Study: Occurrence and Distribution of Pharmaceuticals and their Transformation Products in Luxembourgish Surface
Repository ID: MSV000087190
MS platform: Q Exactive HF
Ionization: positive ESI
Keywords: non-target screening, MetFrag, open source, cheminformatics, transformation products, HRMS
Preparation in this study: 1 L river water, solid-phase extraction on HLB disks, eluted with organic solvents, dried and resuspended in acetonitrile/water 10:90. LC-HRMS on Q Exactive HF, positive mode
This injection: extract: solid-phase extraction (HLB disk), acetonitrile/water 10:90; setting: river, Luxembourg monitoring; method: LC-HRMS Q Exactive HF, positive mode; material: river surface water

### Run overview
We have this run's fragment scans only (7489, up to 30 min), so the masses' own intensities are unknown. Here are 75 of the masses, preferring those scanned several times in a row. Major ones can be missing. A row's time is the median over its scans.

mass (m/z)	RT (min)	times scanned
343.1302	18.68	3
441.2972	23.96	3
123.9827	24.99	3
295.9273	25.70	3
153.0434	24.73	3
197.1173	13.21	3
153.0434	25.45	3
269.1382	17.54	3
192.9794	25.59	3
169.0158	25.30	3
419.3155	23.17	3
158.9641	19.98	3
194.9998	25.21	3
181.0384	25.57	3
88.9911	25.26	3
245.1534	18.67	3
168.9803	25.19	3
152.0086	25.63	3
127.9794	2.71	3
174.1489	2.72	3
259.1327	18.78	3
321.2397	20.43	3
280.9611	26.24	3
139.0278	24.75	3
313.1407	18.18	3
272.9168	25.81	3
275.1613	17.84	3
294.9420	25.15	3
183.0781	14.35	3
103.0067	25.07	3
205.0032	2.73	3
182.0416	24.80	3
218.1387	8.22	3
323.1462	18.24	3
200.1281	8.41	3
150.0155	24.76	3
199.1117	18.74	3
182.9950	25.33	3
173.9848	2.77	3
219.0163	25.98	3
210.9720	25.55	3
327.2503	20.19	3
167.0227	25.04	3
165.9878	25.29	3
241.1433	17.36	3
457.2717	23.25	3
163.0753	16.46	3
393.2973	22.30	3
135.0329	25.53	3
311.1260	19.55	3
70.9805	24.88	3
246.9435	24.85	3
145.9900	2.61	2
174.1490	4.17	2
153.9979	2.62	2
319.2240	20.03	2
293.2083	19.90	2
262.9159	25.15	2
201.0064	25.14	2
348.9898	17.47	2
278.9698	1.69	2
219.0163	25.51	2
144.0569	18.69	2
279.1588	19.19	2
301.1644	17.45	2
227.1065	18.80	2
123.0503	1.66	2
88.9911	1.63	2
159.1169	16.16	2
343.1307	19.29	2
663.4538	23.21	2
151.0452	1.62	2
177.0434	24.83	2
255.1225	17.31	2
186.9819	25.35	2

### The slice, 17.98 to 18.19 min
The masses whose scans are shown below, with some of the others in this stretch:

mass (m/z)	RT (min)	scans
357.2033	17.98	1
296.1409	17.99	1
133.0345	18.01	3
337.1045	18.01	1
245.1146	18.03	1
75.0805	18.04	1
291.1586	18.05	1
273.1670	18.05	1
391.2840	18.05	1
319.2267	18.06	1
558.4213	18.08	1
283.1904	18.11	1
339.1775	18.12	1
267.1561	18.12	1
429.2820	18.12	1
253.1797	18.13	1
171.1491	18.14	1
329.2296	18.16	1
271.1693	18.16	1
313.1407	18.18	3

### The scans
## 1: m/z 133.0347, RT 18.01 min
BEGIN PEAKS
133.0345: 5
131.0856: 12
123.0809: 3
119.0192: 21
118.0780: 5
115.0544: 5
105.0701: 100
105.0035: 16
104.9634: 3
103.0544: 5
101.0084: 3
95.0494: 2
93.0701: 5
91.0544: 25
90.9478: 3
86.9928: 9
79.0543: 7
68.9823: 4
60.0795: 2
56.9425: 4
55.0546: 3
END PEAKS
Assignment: Likely magnesium adduct ion: MgC3H9O4+. A better scan would help confirm this. Confidence 0.81.

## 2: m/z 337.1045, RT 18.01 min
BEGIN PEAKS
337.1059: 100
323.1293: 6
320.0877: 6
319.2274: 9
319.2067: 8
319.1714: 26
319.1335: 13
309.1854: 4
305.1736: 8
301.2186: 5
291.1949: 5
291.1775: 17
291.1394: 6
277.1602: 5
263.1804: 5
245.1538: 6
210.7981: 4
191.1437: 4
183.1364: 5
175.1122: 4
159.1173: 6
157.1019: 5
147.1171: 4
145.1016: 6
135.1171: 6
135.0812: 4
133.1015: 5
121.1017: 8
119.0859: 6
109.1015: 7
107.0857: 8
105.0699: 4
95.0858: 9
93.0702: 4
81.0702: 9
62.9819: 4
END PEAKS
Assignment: Ion formula probably C18H18NaO5+.

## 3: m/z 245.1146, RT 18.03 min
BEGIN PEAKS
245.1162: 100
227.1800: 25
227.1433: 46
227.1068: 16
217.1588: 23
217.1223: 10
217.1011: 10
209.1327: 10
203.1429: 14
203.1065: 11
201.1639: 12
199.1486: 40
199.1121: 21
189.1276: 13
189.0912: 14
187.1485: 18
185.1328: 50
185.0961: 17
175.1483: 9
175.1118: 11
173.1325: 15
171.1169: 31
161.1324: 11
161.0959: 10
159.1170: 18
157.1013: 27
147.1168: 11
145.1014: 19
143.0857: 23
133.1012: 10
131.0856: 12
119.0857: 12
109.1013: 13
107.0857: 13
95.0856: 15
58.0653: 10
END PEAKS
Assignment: Ion formula probably C10H17N2O5+. This spectrum alone may not be enough to confirm it.

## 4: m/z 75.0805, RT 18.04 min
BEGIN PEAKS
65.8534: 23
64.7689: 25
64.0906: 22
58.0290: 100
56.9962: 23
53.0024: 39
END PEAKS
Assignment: Ion C4H11O+, likely [M+H]+ of C4H10O; structure open.

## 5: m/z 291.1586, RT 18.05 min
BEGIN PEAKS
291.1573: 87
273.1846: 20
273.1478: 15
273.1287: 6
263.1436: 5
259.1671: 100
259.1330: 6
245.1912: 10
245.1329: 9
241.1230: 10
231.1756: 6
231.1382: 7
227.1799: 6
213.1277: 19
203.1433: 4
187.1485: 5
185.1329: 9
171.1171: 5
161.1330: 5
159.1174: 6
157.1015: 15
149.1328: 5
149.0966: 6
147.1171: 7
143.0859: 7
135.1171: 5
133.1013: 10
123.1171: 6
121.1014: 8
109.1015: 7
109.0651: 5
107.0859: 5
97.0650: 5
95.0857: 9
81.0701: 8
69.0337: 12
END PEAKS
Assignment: Mass differences fit H2O to 273.1478. Low-mass fragments fit 157.1015 C12H13+, 133.1013 C10H13+, 121.1014 C9H13+, 95.0857 C7H11+, 69.0337 C4H5O+.

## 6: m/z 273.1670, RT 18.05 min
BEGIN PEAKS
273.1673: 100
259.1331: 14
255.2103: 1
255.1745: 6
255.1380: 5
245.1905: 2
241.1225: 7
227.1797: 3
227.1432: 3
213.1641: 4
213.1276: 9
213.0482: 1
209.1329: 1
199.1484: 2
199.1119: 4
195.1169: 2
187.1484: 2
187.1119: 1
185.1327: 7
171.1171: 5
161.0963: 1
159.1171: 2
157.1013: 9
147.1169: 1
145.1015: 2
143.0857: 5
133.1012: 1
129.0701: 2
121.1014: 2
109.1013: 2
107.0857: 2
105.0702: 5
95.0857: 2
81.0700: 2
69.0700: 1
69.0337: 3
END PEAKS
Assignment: Low-mass fragments fit 171.1171 C13H15+, 157.1013 C12H13+, 143.0857 C11H11+, 105.0702 C8H9+, 69.0337 C4H5O+.

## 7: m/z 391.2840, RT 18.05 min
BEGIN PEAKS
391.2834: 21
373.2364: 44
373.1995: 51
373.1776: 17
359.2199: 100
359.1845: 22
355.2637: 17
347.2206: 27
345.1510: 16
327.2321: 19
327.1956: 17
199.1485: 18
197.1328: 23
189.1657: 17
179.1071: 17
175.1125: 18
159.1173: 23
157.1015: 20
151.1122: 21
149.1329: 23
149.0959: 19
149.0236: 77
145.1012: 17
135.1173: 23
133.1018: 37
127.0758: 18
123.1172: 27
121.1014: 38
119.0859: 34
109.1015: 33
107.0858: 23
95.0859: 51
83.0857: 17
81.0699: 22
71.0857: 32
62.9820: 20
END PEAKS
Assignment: Ion formula probably C24H39O4+. Confidence 0.63.

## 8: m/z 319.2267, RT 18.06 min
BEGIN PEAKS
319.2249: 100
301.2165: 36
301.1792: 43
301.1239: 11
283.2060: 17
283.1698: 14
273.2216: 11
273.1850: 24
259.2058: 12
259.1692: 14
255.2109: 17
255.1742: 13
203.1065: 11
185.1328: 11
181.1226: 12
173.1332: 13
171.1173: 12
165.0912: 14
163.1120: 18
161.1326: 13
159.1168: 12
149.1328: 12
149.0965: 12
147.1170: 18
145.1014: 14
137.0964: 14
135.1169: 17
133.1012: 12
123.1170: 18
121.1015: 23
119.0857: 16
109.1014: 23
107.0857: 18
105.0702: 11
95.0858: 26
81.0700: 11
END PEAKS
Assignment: Composition C20H31O3+; not identified further. Confidence 1.00.

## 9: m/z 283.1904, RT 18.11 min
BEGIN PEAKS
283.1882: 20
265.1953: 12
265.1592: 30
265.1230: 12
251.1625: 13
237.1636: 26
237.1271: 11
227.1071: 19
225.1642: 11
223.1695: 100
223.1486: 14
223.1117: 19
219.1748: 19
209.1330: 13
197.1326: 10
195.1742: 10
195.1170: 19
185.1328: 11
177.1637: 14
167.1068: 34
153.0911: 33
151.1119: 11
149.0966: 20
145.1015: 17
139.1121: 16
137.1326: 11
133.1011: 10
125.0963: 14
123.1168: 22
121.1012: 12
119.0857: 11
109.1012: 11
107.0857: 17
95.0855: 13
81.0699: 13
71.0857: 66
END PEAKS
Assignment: Composition C16H27O4+; not identified further. This ion alone may not settle the call. Confidence 0.92.

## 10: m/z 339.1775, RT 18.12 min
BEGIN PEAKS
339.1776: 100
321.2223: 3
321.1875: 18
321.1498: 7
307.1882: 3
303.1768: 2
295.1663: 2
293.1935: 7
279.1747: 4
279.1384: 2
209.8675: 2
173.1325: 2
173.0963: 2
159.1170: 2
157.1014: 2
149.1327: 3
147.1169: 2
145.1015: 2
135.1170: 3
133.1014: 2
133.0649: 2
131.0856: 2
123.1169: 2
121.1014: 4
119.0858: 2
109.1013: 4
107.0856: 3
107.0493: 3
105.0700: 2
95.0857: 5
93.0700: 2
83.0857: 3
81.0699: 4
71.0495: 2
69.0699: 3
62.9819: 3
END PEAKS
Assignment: Low-mass fragments fit 135.1170 C10H15+, 121.1014 C9H13+, 109.1013 C8H13+, 95.0857 C7H11+, 81.0699 C6H9+.

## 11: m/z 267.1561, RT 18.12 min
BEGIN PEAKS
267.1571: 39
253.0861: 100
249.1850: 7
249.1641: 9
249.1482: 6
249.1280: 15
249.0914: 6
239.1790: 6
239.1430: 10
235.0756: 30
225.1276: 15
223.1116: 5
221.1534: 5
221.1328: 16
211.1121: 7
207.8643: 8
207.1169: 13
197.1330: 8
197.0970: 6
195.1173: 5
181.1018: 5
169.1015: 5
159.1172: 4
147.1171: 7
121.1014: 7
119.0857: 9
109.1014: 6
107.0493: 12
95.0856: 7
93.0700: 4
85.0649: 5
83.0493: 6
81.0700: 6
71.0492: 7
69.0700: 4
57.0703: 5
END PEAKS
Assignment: Low-mass fragments fit 109.1014 C8H13+, 95.0856 C7H11+, 83.0493 C5H7O+, 81.0700 C6H9+, 71.0492 C4H7O+.

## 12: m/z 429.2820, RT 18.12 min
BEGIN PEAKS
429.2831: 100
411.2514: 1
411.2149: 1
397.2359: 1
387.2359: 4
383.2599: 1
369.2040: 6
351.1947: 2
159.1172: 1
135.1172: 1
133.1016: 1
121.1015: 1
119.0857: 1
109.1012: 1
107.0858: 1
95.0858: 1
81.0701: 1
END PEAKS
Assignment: Composition C21H42NaO7+; not identified further. This ion alone may not settle the call.

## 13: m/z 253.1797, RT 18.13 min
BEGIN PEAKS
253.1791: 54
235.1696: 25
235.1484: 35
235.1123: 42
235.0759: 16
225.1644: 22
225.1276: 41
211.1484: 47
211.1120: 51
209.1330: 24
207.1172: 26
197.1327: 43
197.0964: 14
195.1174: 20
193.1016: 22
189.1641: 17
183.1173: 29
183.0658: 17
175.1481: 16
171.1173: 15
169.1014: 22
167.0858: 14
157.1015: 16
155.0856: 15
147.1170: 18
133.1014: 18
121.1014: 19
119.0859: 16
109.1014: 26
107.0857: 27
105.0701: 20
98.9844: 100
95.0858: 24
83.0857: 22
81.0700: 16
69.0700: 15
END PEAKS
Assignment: Ion formula probably C15H25O3+.

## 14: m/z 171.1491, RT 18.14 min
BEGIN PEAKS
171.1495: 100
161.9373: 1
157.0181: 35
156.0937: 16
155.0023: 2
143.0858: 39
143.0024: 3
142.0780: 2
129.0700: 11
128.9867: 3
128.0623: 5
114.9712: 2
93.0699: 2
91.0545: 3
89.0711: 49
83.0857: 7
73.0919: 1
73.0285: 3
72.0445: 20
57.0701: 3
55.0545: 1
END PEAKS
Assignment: Ion C9H19N2O+, likely [M+H]+ of C9H18N2O; structure open.

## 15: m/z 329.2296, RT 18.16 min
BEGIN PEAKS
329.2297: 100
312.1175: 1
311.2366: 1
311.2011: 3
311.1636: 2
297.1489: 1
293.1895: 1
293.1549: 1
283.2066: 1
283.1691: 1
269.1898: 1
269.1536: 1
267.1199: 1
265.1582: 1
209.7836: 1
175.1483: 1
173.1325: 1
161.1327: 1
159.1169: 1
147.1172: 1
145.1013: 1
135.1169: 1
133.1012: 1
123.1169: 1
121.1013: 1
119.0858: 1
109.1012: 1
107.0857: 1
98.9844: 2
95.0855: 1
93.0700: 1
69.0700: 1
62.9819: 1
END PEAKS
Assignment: Ion formula probably C16H34NaO5+. This ion alone may not settle the call.

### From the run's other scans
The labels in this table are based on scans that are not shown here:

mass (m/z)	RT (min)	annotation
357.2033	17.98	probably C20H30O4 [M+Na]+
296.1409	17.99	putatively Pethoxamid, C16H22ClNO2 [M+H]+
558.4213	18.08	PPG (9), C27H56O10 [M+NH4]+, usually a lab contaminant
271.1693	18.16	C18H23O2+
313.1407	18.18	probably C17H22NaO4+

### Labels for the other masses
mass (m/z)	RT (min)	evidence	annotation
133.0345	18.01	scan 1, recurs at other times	probably a magnesium adduct ion (perhaps background, or a peak's tail)
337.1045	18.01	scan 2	tentatively C18H18NaO5+
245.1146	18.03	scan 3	tentatively C10H17N2O5+
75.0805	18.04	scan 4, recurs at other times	probably C4H10O [M+H]+ (perhaps background, or a peak's tail)
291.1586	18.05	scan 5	no label
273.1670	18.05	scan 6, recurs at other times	no label (perhaps background, or a peak's tail)
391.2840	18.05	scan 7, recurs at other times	tentatively C24H39O4+ (perhaps background, or a peak's tail)
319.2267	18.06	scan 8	C20H31O3+
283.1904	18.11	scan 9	probably C16H27O4+
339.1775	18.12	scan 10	no label
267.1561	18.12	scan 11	no label
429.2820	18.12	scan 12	probably C21H42NaO7+
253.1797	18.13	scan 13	tentatively C15H25O3+
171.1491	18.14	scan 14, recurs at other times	probably C9H18N2O [M+H]+ (perhaps background, or a peak's tail)
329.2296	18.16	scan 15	tentatively C16H34NaO5+